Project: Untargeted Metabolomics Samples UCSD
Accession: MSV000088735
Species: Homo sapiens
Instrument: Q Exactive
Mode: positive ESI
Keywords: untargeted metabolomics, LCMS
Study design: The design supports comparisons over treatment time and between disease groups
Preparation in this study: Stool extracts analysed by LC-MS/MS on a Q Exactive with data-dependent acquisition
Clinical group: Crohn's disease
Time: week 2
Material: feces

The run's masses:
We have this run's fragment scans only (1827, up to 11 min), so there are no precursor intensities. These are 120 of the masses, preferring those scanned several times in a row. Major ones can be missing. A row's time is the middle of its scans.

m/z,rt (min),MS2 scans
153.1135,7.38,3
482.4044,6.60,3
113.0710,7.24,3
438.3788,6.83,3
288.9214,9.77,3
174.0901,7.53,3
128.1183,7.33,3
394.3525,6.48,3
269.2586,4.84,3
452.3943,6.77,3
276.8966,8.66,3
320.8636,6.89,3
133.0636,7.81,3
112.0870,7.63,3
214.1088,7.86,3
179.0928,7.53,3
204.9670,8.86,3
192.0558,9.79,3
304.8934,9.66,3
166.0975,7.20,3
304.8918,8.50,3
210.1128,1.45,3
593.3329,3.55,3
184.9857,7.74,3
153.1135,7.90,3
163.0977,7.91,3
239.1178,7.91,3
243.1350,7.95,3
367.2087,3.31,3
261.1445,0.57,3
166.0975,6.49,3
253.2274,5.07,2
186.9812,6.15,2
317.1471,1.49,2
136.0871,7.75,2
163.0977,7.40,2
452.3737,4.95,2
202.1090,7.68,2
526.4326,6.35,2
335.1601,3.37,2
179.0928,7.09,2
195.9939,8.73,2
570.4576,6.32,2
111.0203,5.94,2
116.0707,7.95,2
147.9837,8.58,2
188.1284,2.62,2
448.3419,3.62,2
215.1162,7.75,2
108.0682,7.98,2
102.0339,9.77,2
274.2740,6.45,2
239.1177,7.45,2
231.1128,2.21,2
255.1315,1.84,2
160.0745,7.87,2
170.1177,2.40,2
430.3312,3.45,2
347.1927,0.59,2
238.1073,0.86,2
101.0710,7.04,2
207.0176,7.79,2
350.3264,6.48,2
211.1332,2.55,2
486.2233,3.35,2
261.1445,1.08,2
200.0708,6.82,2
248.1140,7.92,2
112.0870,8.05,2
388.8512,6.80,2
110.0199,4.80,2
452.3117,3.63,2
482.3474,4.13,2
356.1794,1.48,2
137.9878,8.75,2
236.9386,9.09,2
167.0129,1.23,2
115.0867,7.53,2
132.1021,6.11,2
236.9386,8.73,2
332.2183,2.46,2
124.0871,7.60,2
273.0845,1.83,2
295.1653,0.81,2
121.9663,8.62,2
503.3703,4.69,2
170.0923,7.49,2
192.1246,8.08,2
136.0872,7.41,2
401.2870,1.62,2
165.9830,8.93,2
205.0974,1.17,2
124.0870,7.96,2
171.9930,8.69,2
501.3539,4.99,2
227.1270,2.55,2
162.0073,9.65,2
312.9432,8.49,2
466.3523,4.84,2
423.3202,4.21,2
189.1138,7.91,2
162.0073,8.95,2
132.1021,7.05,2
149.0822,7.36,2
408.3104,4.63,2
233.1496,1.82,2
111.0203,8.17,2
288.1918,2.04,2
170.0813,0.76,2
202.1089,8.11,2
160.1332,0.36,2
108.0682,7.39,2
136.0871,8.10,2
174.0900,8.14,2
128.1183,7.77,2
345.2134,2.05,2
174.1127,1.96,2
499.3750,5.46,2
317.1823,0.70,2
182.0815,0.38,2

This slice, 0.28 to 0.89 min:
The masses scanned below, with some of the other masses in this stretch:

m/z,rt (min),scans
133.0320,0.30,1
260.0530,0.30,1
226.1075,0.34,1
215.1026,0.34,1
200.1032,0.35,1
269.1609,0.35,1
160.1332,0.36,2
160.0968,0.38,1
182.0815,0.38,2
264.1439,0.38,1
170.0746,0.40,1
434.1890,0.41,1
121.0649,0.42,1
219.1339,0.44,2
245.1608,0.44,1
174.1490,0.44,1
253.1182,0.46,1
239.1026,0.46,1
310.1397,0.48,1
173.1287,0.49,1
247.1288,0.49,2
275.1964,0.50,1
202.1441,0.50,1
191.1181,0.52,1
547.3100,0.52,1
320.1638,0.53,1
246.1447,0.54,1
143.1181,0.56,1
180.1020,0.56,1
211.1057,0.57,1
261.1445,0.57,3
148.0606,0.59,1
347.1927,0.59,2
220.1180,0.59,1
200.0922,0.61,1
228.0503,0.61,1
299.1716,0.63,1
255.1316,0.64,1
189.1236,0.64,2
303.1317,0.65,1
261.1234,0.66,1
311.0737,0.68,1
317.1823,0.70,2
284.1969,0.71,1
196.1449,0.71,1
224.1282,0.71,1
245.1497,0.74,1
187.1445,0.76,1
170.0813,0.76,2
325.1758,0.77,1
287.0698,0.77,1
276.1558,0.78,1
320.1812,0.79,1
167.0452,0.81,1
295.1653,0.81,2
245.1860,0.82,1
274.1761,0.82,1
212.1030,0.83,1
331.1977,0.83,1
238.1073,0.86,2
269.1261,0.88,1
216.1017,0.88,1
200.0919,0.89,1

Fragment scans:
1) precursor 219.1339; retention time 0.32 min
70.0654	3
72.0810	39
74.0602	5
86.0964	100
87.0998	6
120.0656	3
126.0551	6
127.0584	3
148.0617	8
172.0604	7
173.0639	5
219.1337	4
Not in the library, but it fragments like Leu-Glu (CC(C)CC(N)C(=O)NC(CCC(=O)O)C(=O)O) offset by -42.0106 = -C2H2O. Ion C9H19N2O4+, neutral C9H18N2O4. The link is tentative.
Peak assignments: 219.1337 precursor | 120.0656 C4H10NO3+ loss of C5H9NO | 86.0964 C5H12N+ | 74.0602 C3H8NO+ | 72.0810 C4H10N+ | 70.0654 C4H8N+

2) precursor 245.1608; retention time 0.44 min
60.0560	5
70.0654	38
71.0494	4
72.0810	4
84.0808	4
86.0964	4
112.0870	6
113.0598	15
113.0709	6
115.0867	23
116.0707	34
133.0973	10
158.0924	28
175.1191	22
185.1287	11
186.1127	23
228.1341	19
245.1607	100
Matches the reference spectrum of C4:0 N-Acyl Arginine. Formula C10H20N4O3, ion [M+H]+, structure CCCC(=O)NC(CCCN=C(N)N)C(=O)O.
Peak assignments: 245.1607 precursor | 228.1341 C10H18N3O3+ loss of NH3 | 186.1127 C9H16NO3+ loss of CH5N3 | 185.1287 C9H17N2O2+ loss of CH4N2O | 175.1191 C6H15N4O2+ loss of C4H6O | 158.0924 C6H12N3O2+ loss of C4H9NO | 133.0973 C5H13N2O2+ | 116.0707 C5H10NO2+ | 115.0867 C5H11N2O+ | 113.0709 C5H9N2O+ | 112.0870 C5H10N3+ | 72.0810 C4H10N+ | 71.0494 C4H7O+ | 70.0654 C4H8N+

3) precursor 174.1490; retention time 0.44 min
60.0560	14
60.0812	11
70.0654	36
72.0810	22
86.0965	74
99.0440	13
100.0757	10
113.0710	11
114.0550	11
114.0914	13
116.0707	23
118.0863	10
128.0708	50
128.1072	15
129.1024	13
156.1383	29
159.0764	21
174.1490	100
Ion formula C9H20NO2+; adduct and structure open.
Peak assignments: 174.1490 precursor | 156.1383 C9H18NO+ loss of H2O | 128.1072 C7H14NO+ loss of C2H6O | 118.0863 C5H12NO2+ loss of C4H8 | 116.0707 C5H10NO2+ loss of C4H10 | 114.0914 C6H12NO+ loss of C3H8O | 100.0757 C5H10NO+ loss of C4H10O | 86.0965 C5H12N+ loss of C4H8O2 | 72.0810 C4H10N+ | 70.0654 C4H8N+ | 60.0812 C3H10N+

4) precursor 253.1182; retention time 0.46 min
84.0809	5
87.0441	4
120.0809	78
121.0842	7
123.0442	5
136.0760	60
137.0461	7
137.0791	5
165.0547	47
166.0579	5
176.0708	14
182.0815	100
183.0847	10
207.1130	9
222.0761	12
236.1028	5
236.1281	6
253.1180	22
Likely formula C12H16N2O4 ([M+H]+, ion C12H17N2O4+).
Candidates for C12H16N2O4 [M+H]+, with the chance of each: CC(N)C(=O)NC(Cc1ccc(O)cc1)C(=O)O 0.43 | CNCC(=O)NC(Cc1ccc(O)cc1)C(=O)O 0.08 | H-Beta-Ala-Tyr-OH, NCCC(=O)NC(Cc1ccc(O)cc1)C(=O)O 0.05 | other 0.44
Peak assignments: 253.1180 precursor | 222.0761 C11H12NO4+ loss of CH5N | 207.1130 C11H15N2O2+ loss of CH2O2 | 182.0815 C9H12NO3+ loss of C3H5NO | 176.0708 C10H10NO2+ loss of C2H7NO2 | 165.0547 C9H9O3+ loss of C3H8N2O | 136.0760 C8H10NO+ | 123.0442 C7H7O2+ | 120.0809 C8H10N+ | 87.0441 C4H7O2+ | 84.0809 C5H10N+

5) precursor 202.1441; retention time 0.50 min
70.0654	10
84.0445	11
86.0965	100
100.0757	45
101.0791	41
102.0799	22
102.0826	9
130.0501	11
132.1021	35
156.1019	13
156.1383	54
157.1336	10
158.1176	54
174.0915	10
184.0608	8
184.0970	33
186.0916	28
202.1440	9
Likely formula C10H19NO3 ([M+H]+, ion C10H20NO3+). Class: Carboxylic acids and derivatives.
Candidates for C10H19NO3 [M+H]+, with the chance of each: CC(=O)CC(C)NC(C(=O)O)C(C)C 0.07 | CC(=O)C(C)NC(CC(C)C)C(=O)O (in silico) 0.04 | CCC(C)C(NC(C)C(C)=O)C(=O)O (in silico) 0.03 | other 0.86
Peak assignments: 202.1440 precursor | 158.1176 C8H16NO2+ loss of C2H4O | 156.1383 C9H18NO+ loss of CH2O2 | 156.1019 C8H14NO2+ loss of C2H6O | 132.1021 C6H14NO2+ loss of C4H6O | 130.0501 C5H8NO3+ loss of C5H12 | 100.0757 C5H10NO+ | 86.0965 C5H12N+ | 84.0445 C4H6NO+ | 70.0654 C4H8N+

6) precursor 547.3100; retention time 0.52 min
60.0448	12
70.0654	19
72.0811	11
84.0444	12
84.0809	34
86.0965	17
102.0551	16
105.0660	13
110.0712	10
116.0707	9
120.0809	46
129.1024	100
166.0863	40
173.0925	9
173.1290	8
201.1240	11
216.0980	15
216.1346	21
Low-mass fragments fit 173.1290 C8H17N2O2+, 173.0925 C7H13N2O3+, 129.1024 C6H13N2O+, 120.0809 C8H10N+, 116.0707 C5H10NO2+, 110.0712 C5H8N3+, 105.0660 C3H9N2O2+, 102.0551 C4H8NO2+, 86.0965 C5H12N+, 84.0809 C5H10N+, 84.0444 C4H6NO+, 72.0811 C4H10N+, 70.0654 C4H8N+, 60.0448 C2H6NO+. No formula scored well. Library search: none.

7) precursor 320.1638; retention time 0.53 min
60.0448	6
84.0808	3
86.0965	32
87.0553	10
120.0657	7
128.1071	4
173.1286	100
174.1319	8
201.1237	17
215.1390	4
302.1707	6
Best ion formula, uncertain: C13H26N3O4S+. This spectrum alone may not be enough to confirm it.
Peak assignments: 201.1237 C9H17N2O3+ | 173.1286 C8H17N2O2+ | 120.0657 C4H10NO3+ | 87.0553 C3H7N2O+ | 86.0965 C5H12N+ | 60.0448 C2H6NO+

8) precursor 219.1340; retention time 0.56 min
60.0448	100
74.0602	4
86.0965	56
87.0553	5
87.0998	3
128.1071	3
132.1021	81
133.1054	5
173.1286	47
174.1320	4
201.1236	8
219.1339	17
[M+H]+ of Serylleucine (C9H18N2O4); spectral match. CC(C)CC(NC(=O)C(N)CO)C(=O)O No standard was run, so an isomer is possible.
Peak assignments: 219.1339 precursor | 201.1236 C9H17N2O3+ loss of H2O | 173.1286 C8H17N2O2+ loss of CH2O2 | 132.1021 C6H14NO2+ loss of C3H5NO2 | 128.1071 C7H14NO+ loss of C2H5NO3 | 87.0553 C3H7N2O+ | 86.0965 C5H12N+ | 60.0448 C2H6NO+

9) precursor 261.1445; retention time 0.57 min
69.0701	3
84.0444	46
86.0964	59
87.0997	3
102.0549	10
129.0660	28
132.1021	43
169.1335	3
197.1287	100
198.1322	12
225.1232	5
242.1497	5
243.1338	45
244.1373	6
Likely formula C11H20N2O5 ([M+H]+, ion C11H21N2O5+).
Candidates for C11H20N2O5 [M+H]+, with the chance of each: glutamylisoleucine, CCC(C)C(NC(=O)C(N)CCC(=O)O)C(=O)O 0.43 | Glu-Leu, CC(C)CC(NC(=O)C(N)CCC(=O)O)C(=O)O 0.03 | gamma-Glu-Ile, CCC(C)C(NC(=O)CCC(N)C(=O)O)C(=O)O 0.03 | other 0.51
Peak assignments: 243.1338 C11H19N2O4+ loss of H2O | 225.1232 C11H17N2O3+ loss of 2 H2O | 197.1287 C10H17N2O2+ loss of CH2O2 + H2O | 132.1021 C6H14NO2+ | 129.0660 C5H9N2O2+ | 102.0549 C4H8NO2+ | 86.0964 C5H12N+ | 84.0444 C4H6NO+

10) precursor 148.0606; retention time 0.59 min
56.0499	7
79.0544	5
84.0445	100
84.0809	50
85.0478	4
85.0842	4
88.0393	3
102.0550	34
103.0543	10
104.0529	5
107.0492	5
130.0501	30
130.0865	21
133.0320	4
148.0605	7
Ion formula C5H10NO4+; adduct and structure open.
Peak assignments: 148.0605 precursor | 130.0501 C5H8NO3+ loss of H2O | 102.0550 C4H8NO2+ loss of CH2O2 | 84.0445 C4H6NO+ loss of CH2O2 + H2O | 56.0499 C3H6N+ loss of C2H4O4

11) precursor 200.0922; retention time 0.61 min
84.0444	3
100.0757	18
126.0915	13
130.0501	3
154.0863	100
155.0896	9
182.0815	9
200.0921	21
Ion formula C9H14NO4+; adduct and structure open.
Peak assignments: 200.0921 precursor | 182.0815 C9H12NO3+ loss of H2O | 154.0863 C8H12NO2+ loss of CH2O2 | 126.0915 C7H12NO+ loss of C2H2O3 | 100.0757 C5H10NO+

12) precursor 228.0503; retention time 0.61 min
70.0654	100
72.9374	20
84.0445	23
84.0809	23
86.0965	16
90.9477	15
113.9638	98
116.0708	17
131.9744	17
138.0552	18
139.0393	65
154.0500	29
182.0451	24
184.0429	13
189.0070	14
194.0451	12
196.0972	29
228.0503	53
Likely formula C9H9NO6 ([M+H]+, ion C9H10NO6+).

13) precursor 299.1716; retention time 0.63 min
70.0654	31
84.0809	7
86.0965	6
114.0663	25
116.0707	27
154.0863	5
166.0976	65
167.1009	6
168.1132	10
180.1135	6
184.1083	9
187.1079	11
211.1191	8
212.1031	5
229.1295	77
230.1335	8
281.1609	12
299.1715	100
Likely formula C13H22N4O4 ([M+H]+, ion C13H23N4O4+).
Candidates for C13H22N4O4 [M+H]+, with the chance of each: CCCC(=O)NC(CCCN=C1NC(=O)C(C)N1)C(=O)O (in silico) 0.17 | other 0.83
Peak assignments: 299.1715 precursor | 281.1609 C13H21N4O3+ loss of H2O | 229.1295 C9H17N4O3+ loss of C4H6O | 212.1031 C9H14N3O3+ loss of C4H9NO | 211.1191 C9H15N4O2+ loss of C4H8O2 | 187.1079 C8H15N2O3+ | 184.1083 C8H14N3O2+ | 180.1135 C9H14N3O+ | 168.1132 C8H14N3O+ | 166.0976 C8H12N3O+ | 154.0863 C8H12NO2+ | 116.0707 C5H10NO2+ | 114.0663 C4H8N3O+ | 86.0965 C5H12N+ | 84.0809 C5H10N+ | 70.0654 C4H8N+

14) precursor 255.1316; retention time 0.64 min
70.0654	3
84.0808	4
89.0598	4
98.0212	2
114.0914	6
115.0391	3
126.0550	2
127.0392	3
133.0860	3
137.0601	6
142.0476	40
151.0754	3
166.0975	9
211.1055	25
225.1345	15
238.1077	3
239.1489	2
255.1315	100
Likely formula C10H20N2O4 ([M+Na]+, ion C10H20N2NaO4+).
Peak assignments: 255.1315 precursor | 211.1055 C8H16N2NaO3+ loss of C2H4O | 151.0754 C9H11O2+ | 142.0476 C4H9NNaO3+ | 137.0601 C8H9O2+ | 133.0860 C6H13O3+ | 127.0392 C6H7O3+ | 126.0550 C6H8NO2+ | 115.0391 C5H7O3+ | 114.0914 C6H12NO+ | 98.0212 C2H5NNaO2+ | 89.0598 C4H9O2+ | 84.0808 C5H10N+ | 70.0654 C4H8N+

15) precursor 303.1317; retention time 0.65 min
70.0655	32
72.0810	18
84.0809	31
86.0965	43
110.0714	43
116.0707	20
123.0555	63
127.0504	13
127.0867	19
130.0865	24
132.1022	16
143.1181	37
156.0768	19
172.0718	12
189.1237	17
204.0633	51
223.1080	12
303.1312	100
[M+Na]+ of C14H20N2O4: Tyrosyl-Valine, CC(C)C(NC(=O)C(N)Cc1ccc(O)cc1)C(=O)O, or an isomer much like it. Class: Carboxylic acids and derivatives. This ion alone may not settle the call.
Peak assignments: 303.1312 precursor | 223.1080 C11H15N2O3+ loss of C3H5NaO | 204.0633 C9H11NNaO3+ loss of C5H9NO | 189.1237 C8H17N2O3+ | 143.1181 C7H15N2O+ | 132.1022 C6H14NO2+ | 130.0865 C6H12NO2+ | 127.0867 C6H11N2O+ | 127.0504 C5H7N2O2+ | 123.0555 C6H7N2O+ | 116.0707 C5H10NO2+ | 86.0965 C5H12N+ | 84.0809 C5H10N+ | 72.0810 C4H10N+ | 70.0655 C4H8N+

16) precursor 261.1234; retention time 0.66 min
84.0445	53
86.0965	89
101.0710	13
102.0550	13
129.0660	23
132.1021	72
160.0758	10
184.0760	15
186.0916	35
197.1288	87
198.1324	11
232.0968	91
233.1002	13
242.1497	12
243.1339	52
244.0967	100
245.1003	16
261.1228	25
Ion formula C14H17N2O3+; adduct and structure open.
Peak assignments: 261.1228 precursor | 244.0967 C14H14NO3+ loss of NH3 | 232.0968 C13H14NO3+ loss of CH3N | 186.0916 C12H12NO+ loss of C2H5NO2 | 184.0760 C12H10NO+ loss of C2H7NO2 | 160.0758 C10H10NO+ | 129.0660 C5H9N2O2+ | 102.0550 C4H8NO2+ | 101.0710 C4H9N2O+ | 86.0965 C5H12N+ | 84.0445 C4H6NO+

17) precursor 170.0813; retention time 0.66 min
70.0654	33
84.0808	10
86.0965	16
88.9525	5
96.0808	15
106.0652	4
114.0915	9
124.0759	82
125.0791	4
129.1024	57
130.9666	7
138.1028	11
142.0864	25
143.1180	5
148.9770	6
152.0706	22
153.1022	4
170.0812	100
Ion formula C8H12NO3+; adduct and structure open.
Peak assignments: 170.0812 precursor | 152.0706 C8H10NO2+ loss of H2O | 142.0864 C7H12NO2+ loss of CO | 124.0759 C7H10NO+ loss of CH2O2 | 114.0915 C6H12NO+ loss of C2O2 | 106.0652 C7H8N+ loss of CH2O2 + H2O | 96.0808 C6H10N+ loss of C2H2O3 | 86.0965 C5H12N+ loss of C3O3 | 84.0808 C5H10N+ loss of C3H2O3 | 70.0654 C4H8N+

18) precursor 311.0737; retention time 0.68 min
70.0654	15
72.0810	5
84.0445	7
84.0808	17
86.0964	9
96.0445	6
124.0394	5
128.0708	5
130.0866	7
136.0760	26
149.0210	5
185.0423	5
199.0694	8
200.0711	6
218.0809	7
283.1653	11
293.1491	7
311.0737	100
Losses from the precursor: C6H10O5 to 149.0210. Low-mass fragments fit 136.0760 C8H10NO+, 130.0866 C6H12NO2+, 128.0708 C6H10NO2+, 124.0394 C6H6NO2+, 96.0445 C5H6NO+, 86.0964 C5H12N+, 84.0808 C5H10N+, 84.0445 C4H6NO+, 72.0810 C4H10N+, 70.0654 C4H8N+. No formula scored well. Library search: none.

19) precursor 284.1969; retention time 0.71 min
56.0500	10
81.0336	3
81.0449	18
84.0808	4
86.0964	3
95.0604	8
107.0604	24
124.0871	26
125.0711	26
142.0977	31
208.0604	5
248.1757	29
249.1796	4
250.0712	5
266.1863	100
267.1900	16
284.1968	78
Likely formula C14H25N3O3 ([M+H]+, ion C14H26N3O3+).
Candidates for C14H25N3O3 [M+H]+, with the chance of each: CCCCCC(O)CC(=O)NC(CO)Cc1cnc[nH]1 (in silico) 0.06 | O=C(CCCCCCCO)NC(CO)Cc1cnc[nH]1 (in silico) 0.03 | CCC(O)CCCCC(=O)NC(CO)Cc1cnc[nH]1 (in silico) 0.03 | other 0.88
Peak assignments: 284.1968 precursor | 266.1863 C14H24N3O2+ loss of H2O | 248.1757 C14H22N3O+ loss of 2 H2O | 142.0977 C6H12N3O+ | 125.0711 C6H9N2O+ | 124.0871 C6H10N3+ | 107.0604 C6H7N2+ | 95.0604 C5H7N2+ | 81.0449 C4H5N2+ | 56.0500 C3H6N+

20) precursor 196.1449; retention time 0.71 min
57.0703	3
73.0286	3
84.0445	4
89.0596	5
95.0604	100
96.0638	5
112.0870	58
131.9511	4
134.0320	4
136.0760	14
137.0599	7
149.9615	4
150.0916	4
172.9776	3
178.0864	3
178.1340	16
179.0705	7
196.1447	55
Likely formula C10H17N3O ([M+H]+, ion C10H18N3O+). Class: Fatty Acyls.
Peak assignments: 196.1447 precursor | 178.1340 C10H16N3+ loss of H2O | 136.0760 C8H10NO+ loss of C2H8N2 | 112.0870 C5H10N3+ loss of C5H8O | 95.0604 C5H7N2+

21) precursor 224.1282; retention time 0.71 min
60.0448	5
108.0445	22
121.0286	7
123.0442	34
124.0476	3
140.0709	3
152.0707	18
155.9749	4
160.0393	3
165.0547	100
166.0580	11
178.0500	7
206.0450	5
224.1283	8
Ion formula C12H18NO3+; adduct and structure open.
Peak assignments: 224.1283 precursor | 165.0547 C9H9O3+ loss of C3H9N | 152.0707 C8H10NO2+ loss of C4H8O | 123.0442 C7H7O2+ | 121.0286 C7H5O2+ | 108.0445 C6H6NO+ | 60.0448 C2H6NO+

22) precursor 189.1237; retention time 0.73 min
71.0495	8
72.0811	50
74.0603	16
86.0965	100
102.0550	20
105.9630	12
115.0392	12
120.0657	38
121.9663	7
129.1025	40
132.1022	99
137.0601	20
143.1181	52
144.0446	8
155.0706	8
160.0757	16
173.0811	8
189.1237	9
Ion formula C8H17N2O3+; adduct and structure open.
Peak assignments: 189.1237 precursor | 143.1181 C7H15N2O+ loss of CH2O2 | 132.1022 C6H14NO2+ loss of C2H3NO | 129.1025 C6H13N2O+ loss of C2H4O2 | 120.0657 C4H10NO3+ loss of C4H7N | 115.0392 C5H7O3+ loss of C3H10N2 | 102.0550 C4H8NO2+ loss of C4H9NO | 86.0965 C5H12N+ | 74.0603 C3H8NO+ | 72.0811 C4H10N+ | 71.0495 C4H7O+

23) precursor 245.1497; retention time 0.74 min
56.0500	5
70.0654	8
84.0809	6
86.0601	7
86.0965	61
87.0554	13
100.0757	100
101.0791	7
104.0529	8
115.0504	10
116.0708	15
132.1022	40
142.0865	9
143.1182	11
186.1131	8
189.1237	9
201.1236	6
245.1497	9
Likely formula C11H20N2O4 ([M+H]+, ion C11H21N2O4+). Class: Carboxylic acids and derivatives.
Peak assignments: 245.1497 precursor | 201.1236 C9H17N2O3+ loss of C2H4O | 189.1237 C8H17N2O3+ loss of C3H4O | 186.1131 C9H16NO3+ loss of C2H5NO | 143.1182 C7H15N2O+ | 142.0865 C7H12NO2+ | 132.1022 C6H14NO2+ | 116.0708 C5H10NO2+ | 115.0504 C4H7N2O2+ | 100.0757 C5H10NO+ | 87.0554 C3H7N2O+ | 86.0965 C5H12N+ | 86.0601 C4H8NO+ | 84.0809 C5H10N+ | 70.0654 C4H8N+ | 56.0500 C3H6N+

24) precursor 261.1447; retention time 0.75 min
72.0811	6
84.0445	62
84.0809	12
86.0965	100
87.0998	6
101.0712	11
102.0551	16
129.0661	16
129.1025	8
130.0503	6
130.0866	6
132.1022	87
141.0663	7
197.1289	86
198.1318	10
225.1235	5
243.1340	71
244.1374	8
Likely formula C11H20N2O5 ([M+H]+, ion C11H21N2O5+).
Candidates for C11H20N2O5 [M+H]+, with the chance of each: glutamylisoleucine, CCC(C)C(NC(=O)C(N)CCC(=O)O)C(=O)O 0.43 | Glu-Leu, CC(C)CC(NC(=O)C(N)CCC(=O)O)C(=O)O 0.03 | gamma-Glu-Ile, CCC(C)C(NC(=O)CCC(N)C(=O)O)C(=O)O 0.03 | other 0.51
Peak assignments: 243.1340 C11H19N2O4+ loss of H2O | 225.1235 C11H17N2O3+ loss of 2 H2O | 197.1289 C10H17N2O2+ loss of CH2O2 + H2O | 141.0663 C6H9N2O2+ | 132.1022 C6H14NO2+ | 130.0866 C6H12NO2+ | 130.0503 C5H8NO3+ | 129.1025 C6H13N2O+ | 129.0661 C5H9N2O2+ | 102.0551 C4H8NO2+ | 101.0712 C4H9N2O+ | 86.0965 C5H12N+ | 84.0809 C5H10N+ | 84.0445 C4H6NO+ | 72.0811 C4H10N+

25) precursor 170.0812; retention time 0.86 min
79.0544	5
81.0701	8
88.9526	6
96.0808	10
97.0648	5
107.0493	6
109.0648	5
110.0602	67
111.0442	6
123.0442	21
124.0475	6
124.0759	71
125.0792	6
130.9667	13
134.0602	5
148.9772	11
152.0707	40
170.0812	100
Likely formula C8H11NO3 ([M+H]+, ion C8H12NO3+).
Peak assignments: 170.0812 precursor | 152.0707 C8H10NO2+ loss of H2O | 134.0602 C8H8NO+ loss of 2 H2O | 124.0759 C7H10NO+ loss of CH2O2 | 123.0442 C7H7O2+ loss of CH5NO | 111.0442 C6H7O2+ loss of C2H5NO | 110.0602 C6H8NO+ loss of C2H4O2 | 109.0648 C7H9O+ loss of CH3NO2 | 107.0493 C7H7O+ loss of CH5NO2 | 97.0648 C6H9O+ loss of C2H3NO2 | 96.0808 C6H10N+ loss of C2H2O3 | 81.0701 C6H9+ loss of C2H3NO3 | 79.0544 C6H7+ loss of C2H5NO3

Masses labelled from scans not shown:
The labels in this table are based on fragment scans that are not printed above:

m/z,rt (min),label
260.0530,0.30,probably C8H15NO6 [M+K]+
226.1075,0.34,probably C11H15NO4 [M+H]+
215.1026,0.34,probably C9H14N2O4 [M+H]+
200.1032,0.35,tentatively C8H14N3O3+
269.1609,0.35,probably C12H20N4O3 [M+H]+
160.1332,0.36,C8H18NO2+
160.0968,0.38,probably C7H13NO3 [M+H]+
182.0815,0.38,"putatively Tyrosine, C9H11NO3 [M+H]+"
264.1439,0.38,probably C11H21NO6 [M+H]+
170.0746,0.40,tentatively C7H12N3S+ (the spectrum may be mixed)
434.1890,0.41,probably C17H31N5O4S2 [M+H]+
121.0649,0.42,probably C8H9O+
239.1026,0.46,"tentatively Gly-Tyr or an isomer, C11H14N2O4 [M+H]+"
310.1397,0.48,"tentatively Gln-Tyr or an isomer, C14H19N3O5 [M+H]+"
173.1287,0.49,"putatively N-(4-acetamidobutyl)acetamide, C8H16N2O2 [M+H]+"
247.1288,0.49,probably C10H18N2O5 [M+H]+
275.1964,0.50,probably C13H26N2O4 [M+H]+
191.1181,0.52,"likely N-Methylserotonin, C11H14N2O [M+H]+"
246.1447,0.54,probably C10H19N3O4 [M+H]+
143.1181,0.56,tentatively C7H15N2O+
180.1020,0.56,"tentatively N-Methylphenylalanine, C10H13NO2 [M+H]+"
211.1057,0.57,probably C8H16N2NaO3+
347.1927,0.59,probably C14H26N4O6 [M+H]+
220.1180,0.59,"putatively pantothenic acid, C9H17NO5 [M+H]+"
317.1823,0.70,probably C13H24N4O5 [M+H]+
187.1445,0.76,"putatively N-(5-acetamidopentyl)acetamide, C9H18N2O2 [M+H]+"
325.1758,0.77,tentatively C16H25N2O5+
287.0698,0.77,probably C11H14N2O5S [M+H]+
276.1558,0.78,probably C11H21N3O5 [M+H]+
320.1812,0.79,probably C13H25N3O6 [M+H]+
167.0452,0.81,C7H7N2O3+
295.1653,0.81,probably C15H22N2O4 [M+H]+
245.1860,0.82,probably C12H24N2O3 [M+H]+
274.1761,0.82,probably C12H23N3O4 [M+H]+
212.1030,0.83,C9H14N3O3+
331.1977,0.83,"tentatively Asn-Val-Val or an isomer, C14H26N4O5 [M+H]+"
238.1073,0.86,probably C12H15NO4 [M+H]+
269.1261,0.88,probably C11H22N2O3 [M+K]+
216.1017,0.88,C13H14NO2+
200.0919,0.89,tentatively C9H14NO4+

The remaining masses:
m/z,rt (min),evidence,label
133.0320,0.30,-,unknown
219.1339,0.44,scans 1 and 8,"putatively Serylleucine or an isomer, C9H18N2O4 [M+H]+"
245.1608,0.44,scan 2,"putatively C4:0 N-Acyl Arginine, C10H20N4O3 [M+H]+"
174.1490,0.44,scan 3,C9H20NO2+
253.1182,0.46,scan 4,probably C12H16N2O4 [M+H]+
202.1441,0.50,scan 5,probably C10H19NO3 [M+H]+
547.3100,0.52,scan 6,unknown
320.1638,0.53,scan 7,tentatively C13H26N3O4S+
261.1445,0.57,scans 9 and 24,probably C11H20N2O5 [M+H]+
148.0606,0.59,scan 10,C5H10NO4+
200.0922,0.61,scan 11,C9H14NO4+
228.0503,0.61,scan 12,probably C9H9NO6 [M+H]+
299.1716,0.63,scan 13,probably C13H22N4O4 [M+H]+
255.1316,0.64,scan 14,probably C10H20N2O4 [M+Na]+
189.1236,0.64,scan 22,C8H17N2O3+
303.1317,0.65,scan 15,"likely Tyrosyl-Valine or an isomer, C14H20N2O4 [M+Na]+"
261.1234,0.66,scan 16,C14H17N2O3+
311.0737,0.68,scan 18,unknown
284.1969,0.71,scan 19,probably C14H25N3O3 [M+H]+
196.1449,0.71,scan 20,probably C10H17N3O [M+H]+
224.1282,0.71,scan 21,C12H18NO3+
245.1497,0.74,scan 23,probably C11H20N2O4 [M+H]+
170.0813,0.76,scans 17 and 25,probably C8H11NO3 [M+H]+